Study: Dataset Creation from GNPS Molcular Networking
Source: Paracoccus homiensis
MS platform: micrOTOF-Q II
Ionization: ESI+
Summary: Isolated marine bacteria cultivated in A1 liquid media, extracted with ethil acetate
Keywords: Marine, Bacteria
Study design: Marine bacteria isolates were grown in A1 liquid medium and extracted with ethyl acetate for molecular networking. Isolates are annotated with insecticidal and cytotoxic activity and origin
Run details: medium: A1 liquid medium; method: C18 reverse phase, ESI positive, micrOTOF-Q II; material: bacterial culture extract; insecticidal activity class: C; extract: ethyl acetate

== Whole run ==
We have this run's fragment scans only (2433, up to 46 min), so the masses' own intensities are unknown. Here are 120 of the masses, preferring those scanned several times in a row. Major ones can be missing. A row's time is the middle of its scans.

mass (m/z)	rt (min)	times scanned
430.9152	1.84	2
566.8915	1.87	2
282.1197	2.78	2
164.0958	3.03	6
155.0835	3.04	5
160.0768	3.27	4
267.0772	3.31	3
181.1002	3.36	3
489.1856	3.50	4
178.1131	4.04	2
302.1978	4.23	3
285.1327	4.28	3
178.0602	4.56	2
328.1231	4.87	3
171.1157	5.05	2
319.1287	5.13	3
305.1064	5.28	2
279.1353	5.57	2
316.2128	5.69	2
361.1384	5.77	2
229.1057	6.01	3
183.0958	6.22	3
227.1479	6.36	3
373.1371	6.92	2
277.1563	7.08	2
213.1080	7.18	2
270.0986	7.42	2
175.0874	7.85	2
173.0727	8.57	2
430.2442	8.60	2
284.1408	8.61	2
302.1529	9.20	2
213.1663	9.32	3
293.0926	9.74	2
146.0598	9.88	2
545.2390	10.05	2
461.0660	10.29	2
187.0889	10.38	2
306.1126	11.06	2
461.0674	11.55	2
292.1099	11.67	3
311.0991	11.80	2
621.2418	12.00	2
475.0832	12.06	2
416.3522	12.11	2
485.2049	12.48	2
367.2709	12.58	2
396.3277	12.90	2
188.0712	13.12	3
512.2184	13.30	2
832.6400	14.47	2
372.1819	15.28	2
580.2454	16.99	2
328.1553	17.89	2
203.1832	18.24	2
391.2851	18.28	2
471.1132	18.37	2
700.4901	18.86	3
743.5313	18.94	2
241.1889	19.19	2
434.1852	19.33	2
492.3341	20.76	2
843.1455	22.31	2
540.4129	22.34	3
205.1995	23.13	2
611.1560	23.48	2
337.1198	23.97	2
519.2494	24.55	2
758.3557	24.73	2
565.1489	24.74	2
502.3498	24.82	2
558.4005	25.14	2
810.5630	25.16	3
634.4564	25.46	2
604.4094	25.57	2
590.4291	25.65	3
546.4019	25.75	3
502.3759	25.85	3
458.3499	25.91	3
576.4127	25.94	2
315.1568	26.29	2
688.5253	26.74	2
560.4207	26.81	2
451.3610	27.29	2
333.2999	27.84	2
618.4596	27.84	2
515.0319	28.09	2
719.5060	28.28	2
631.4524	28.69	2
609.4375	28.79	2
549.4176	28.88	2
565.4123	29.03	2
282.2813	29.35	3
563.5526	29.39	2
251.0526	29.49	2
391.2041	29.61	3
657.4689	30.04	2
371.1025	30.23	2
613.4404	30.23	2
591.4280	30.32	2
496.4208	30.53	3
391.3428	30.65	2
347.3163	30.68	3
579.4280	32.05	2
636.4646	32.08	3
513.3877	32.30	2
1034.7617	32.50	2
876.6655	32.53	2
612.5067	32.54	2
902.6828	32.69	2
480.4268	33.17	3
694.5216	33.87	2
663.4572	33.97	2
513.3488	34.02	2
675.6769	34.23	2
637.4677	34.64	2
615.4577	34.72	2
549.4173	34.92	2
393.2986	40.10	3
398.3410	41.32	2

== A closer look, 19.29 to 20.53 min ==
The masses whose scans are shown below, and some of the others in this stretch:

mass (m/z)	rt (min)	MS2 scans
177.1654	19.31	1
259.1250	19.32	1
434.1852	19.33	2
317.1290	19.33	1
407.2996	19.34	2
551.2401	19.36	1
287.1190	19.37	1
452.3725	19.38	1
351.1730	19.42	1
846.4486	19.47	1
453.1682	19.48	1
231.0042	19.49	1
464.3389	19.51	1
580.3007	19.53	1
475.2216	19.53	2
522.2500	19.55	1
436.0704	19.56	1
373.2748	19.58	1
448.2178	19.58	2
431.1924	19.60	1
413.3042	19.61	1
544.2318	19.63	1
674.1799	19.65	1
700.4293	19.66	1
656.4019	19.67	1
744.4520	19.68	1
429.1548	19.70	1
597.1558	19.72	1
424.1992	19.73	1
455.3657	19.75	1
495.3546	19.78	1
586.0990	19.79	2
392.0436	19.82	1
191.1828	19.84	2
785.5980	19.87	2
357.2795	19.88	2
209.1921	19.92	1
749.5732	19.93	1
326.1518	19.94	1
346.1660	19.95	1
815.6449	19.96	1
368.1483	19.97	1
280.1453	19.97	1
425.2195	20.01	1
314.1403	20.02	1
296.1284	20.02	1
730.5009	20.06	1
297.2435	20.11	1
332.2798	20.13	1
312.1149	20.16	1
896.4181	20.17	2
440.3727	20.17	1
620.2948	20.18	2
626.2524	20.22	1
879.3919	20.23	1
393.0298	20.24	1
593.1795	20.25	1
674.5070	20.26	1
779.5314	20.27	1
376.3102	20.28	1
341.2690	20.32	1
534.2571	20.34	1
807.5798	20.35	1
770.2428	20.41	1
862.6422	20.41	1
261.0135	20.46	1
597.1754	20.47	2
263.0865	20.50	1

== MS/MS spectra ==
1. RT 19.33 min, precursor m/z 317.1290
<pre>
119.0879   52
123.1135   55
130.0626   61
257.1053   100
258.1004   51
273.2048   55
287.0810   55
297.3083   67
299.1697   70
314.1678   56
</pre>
Mass differences fit C2H4O2 to 257.1053.

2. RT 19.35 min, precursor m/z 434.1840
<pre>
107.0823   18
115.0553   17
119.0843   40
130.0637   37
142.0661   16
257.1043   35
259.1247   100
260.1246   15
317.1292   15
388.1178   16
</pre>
Fragments with one fitting formula: 119.0843 C9H11+.

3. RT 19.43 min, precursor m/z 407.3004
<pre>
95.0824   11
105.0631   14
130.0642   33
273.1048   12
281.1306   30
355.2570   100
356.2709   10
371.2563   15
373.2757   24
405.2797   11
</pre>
Fragments with one fitting formula: 130.0642 C9H8N+.

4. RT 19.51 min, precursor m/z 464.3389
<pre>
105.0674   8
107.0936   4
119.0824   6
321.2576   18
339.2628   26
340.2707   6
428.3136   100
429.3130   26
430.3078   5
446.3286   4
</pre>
Tentative composition C27H46NO5+. Another ion of the same compound would help confirm this.
Peak formulas, by exact mass:
- 321.2576 = C24H33+
- 428.3136 = C27H42NO3+ (loss of 2 H2O)

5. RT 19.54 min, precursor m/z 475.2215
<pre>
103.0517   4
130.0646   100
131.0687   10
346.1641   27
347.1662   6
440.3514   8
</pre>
Tentative formulas, best first: C21H36N2O8P+, score 0.27. Fragments with one fitting formula: 130.0646 C9H8N+.

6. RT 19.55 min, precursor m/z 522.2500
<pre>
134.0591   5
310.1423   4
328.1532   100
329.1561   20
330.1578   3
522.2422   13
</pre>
Tentative formulas, best first: C25H41NNaO7S+, score 0.11.

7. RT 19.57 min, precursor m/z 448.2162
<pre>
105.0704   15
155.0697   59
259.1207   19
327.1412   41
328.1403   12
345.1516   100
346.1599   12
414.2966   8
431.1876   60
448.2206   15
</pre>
Mass differences fit NH3 to 431.1876. Fragments with one fitting formula: 105.0704 C8H9+.

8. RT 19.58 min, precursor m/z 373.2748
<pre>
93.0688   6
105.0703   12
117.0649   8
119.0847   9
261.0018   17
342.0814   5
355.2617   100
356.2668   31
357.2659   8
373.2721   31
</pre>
The ion is C24H37O3+.
Peak formulas, by exact mass:
- 93.0688 = C7H9+
- 105.0703 = C8H9+
- 119.0847 = C9H11+
- 355.2617 = C24H35O2+ (loss of H2O)
- 373.2721 = precursor

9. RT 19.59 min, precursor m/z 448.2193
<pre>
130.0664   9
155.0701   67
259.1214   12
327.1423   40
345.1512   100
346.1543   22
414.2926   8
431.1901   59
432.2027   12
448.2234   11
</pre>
Mass differences fit NH3 to 431.1901. Fragments with one fitting formula: 155.0701 C8H11O3+.

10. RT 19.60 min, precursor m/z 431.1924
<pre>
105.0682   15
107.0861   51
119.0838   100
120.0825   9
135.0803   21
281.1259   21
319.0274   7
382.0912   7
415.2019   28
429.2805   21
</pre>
Mass differences fit C12H20O10 to 107.0861. Fragments with one fitting formula: 135.0803 C9H11O+, 107.0861 C8H11+.

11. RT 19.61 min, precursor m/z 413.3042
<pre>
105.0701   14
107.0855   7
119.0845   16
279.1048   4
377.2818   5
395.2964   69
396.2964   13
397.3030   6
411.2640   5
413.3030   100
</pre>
Tentative composition C27H41O3+.

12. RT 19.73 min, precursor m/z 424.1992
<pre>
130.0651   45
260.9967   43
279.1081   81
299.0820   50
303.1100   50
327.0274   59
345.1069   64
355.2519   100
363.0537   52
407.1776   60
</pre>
Fragments with one fitting formula: 130.0651 C9H8N+.

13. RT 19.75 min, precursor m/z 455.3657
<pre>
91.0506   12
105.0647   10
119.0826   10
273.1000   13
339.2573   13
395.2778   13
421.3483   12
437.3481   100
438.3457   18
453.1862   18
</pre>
Tentative composition C29H47N2O2+.
Peak formulas, by exact mass:
- 91.0506 = C2H7N2O2+
- 105.0647 = C3H9N2O2+
- 395.2778 = C26H37NO2+•
- 437.3481 = C29H45N2O+ (loss of H2O)

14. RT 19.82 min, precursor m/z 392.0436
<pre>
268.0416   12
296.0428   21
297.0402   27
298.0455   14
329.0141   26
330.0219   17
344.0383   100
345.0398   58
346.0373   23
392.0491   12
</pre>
Mass differences fit CH2O2 to 346.0373, CH4S to 344.0383.

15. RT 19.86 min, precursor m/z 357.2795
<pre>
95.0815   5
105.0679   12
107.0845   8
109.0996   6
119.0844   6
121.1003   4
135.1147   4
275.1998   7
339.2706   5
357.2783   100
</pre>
Tentative composition C24H37O2+. May be an in-source fragment.

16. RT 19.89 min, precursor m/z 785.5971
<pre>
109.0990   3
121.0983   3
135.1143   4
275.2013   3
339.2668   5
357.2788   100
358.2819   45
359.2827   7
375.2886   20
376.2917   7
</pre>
The ion is C48H81O8+. Class: Steroids and steroid derivatives.
Peak formulas, by exact mass:
- 339.2668 = C24H35O+
- 357.2788 = C24H37O2+
- 375.2886 = C24H39O3+

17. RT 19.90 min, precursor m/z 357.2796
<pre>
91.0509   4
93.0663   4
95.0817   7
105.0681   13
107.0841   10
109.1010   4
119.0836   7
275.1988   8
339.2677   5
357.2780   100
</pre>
The ion is C24H37O2+. May be an in-source fragment.

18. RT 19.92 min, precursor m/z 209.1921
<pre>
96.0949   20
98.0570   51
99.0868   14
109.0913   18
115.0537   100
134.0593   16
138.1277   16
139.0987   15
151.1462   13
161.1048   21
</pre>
Not annotated.

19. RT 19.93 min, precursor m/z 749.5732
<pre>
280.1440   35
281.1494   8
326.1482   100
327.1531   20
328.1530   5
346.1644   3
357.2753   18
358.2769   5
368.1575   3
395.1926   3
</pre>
Tentative composition C48H77O6+. Another ion of the same compound would help confirm this.
Peak formulas, by exact mass:
- 280.1440 = C19H20O2+•
- 326.1482 = C20H22O4+•
- 357.2753 = C24H37O2+

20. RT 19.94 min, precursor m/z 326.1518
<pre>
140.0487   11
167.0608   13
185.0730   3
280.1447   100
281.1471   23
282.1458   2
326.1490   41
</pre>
C18H20N3O3+; most likely C18H19N3O3 as [M+H]+. No structure assigned.
Ranked candidates for C18H19N3O3 [M+H]+:
- CCC(C)C(NC(=O)c1cc2c(cn1)[nH]c1ccccc12)C(=O)O (0.12)
- CCC(C)C(NC(=O)c1nccc2c1[nH]c1ccccc12)C(=O)O (in silico) (0.09)
- CC(C)CC(NC(=O)c1cc2c(cn1)[nH]c1ccccc12)C(=O)O (0.05)
- other (0.74)
Peak formulas, by exact mass:
- 140.0487 = C10H6N+
- 280.1447 = C17H18N3O+ (loss of CH2O2)
- 326.1490 = precursor

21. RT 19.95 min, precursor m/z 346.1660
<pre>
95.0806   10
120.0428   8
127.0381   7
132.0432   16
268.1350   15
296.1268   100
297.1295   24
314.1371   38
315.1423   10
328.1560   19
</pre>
C19H24NO5+; most likely C19H23NO5 as [M+H]+. No structure assigned.
Peak formulas, by exact mass:
- 120.0428 = C7H6NO+
- 127.0381 = C6H7O3+
- 132.0432 = C8H6NO+
- 296.1268 = C18H18NO3+
- 314.1371 = C18H20NO4+ (loss of CH4O)

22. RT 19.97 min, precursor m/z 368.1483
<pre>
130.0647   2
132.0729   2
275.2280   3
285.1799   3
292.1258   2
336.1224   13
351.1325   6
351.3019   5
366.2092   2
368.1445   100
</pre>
Elutes with scan 21, and the two masses fit one molecule, C19H23NO5, as [M+H]+ there and [M+Na]+ here. That would make the ion C19H23NNaO5+.

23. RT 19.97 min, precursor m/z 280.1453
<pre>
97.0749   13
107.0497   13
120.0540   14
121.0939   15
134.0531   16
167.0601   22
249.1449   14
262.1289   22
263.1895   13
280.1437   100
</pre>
C17H18N3O+; most likely C17H17N3O as [M+H]+. No structure assigned.

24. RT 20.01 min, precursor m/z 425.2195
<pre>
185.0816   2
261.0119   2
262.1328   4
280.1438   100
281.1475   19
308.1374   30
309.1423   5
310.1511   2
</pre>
C23H29N4O4+; most likely C23H28N4O4 as [M+H]+. No structure assigned.
Ranked candidates for C23H28N4O4 [M+H]+:
- Cc1nc(C(=O)NC(C(=O)NC(C(=O)O)C(C)C)C(C)C)cc2c1[nH]c1ccccc12 (0.13)
- other (0.87)
Peak formulas, by exact mass:
- 280.1438 = C17H18N3O+
- 308.1374 = C18H18N3O2+

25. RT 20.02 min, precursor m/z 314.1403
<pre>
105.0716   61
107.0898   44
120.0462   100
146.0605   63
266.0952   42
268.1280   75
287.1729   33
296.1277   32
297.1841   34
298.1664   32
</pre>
C18H20NO4+; most likely C18H19NO4 as [M+H]+. No structure assigned.

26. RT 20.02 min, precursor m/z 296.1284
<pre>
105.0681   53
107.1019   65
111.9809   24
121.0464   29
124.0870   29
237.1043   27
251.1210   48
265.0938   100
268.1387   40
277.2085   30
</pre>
Tentative composition C18H18NO3+. Another ion of the same compound would help confirm this. Some main peaks are unassigned, so the spectrum may be mixed.

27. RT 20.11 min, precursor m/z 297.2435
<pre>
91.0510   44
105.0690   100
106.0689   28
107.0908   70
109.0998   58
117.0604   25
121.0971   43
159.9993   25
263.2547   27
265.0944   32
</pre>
The ion is C18H33O3+. Some main peaks are unassigned, so the spectrum may be mixed.

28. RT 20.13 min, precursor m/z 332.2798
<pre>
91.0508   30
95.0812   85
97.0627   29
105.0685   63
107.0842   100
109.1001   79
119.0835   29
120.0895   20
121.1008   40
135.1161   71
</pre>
C18H38NO4+; most likely C18H34O4 as [M+NH4]+. No structure assigned.
Peak formulas, by exact mass:
- 105.0685 = C8H9+
- 107.0842 = C8H11+
- 109.1001 = C8H13+
- 121.1008 = C9H13+
- 135.1161 = C10H15+

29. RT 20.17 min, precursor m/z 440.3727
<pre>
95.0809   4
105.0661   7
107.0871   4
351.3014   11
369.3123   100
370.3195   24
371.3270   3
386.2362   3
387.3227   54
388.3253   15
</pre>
Tentatively CC(CCC(C)(C)O)C1CCC2C3C(O)CC4CC(O)CCC4(C)C3CC(O)C12C or a related isomer (C26H46O4, [M+NH4]+). Class: Steroids and steroid derivatives.
Ranked candidates for C26H46O4 [M+NH4]+:
- CC(CCC(C)(C)O)C1CCC2C3C(O)CC4CC(O)CCC4(C)C3CC(O)C12C (0.41)
- CCC(O)CCC(C)C1CCC2C3C(O)CC4CC(O)CCC4(C)C3CC(O)C12C (0.10)
- other (0.49)
Peak formulas, by exact mass:
- 351.3014 = C26H39+
- 369.3123 = C26H41O+
- 370.3195 = C26H42O+•
- 387.3227 = C26H43O2+ (loss of 2 H2O + NH3)

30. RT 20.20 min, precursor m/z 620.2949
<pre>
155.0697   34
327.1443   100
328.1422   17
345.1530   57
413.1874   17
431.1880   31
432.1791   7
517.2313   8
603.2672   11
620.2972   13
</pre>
No annotation.

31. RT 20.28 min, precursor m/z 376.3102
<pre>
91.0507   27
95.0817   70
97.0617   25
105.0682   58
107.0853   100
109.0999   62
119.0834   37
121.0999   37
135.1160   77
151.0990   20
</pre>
Fragments with one fitting formula: 135.1160 C10H15+, 121.0999 C9H13+, 107.0853 C8H11+.

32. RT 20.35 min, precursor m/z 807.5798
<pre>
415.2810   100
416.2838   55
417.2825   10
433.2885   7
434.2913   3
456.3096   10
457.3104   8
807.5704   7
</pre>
The ion is C48H80NaO8+. Class: Steroids and steroid derivatives.
Peak formulas, by exact mass:
- 457.3104 = C23H46NaO7+
- 807.5704 = precursor

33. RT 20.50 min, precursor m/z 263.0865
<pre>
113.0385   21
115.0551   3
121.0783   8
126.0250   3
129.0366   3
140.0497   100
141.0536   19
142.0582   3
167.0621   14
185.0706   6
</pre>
Tentative formulas, best first: C13H15N2O2S+, score 0.19. Fragments with one fitting formula: 113.0385 C9H5+.

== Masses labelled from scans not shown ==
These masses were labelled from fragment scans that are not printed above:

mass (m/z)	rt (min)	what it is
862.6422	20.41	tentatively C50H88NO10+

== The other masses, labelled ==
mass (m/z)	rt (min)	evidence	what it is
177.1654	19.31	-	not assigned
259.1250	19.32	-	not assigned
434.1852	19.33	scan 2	not assigned
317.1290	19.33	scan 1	not assigned
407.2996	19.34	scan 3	not assigned
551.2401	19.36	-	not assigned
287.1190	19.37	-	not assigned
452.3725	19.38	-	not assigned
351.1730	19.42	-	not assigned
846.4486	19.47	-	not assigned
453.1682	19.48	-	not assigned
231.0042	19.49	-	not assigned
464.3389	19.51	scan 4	tentatively C27H46NO5+
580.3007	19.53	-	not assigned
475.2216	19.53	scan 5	not assigned
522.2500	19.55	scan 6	not assigned
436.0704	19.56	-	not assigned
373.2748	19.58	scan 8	C24H37O3+
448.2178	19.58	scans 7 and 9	not assigned
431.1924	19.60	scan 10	not assigned
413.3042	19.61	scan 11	tentatively C27H41O3+
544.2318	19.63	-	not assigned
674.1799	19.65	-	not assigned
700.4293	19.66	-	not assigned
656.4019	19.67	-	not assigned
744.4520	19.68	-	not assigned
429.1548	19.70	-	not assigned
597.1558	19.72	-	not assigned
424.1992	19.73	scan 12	not assigned
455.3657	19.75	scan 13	tentatively C29H47N2O2+
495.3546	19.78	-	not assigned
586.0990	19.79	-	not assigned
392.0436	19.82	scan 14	not assigned
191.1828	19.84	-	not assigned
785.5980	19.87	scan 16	C48H81O8+
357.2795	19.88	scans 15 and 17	tentatively C24H37O2+
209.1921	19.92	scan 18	not assigned
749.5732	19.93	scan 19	tentatively C48H77O6+
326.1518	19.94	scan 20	probably C18H19N3O3 [M+H]+
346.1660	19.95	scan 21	probably C19H23NO5 [M+H]+
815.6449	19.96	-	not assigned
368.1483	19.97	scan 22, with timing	probably [M+Na]+ of the molecule that gives 346.1660 (C19H23NO5)
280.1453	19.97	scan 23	probably C17H17N3O [M+H]+
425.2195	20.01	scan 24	probably C23H28N4O4 [M+H]+
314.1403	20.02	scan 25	probably C18H19NO4 [M+H]+
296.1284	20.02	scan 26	tentatively C18H18NO3+ (the spectrum may be mixed)
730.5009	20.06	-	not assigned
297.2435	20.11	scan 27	probably C18H33O3+ (the spectrum may be mixed)
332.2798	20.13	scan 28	probably C18H34O4 [M+NH4]+
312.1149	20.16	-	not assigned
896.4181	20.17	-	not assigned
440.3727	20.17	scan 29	tentatively CC(CCC(C)(C)O)C1CCC2C3C(O)CC4CC(O)CCC4(C)C3CC(O)C12C or an isomer, C26H46O4 [M+NH4]+
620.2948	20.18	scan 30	not assigned
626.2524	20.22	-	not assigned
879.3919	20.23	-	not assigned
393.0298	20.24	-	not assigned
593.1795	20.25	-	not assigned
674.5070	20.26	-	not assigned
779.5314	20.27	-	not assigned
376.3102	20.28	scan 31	not assigned
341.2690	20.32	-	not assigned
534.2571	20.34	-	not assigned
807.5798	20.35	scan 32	C48H80NaO8+
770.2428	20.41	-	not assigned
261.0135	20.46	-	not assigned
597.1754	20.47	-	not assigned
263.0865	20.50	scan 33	not assigned

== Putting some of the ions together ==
- At 19.95 min, 2 masses probably come from one molecule, C19H23NO5: 346.1660 [M+H]+ and 368.1483 [M+Na]+.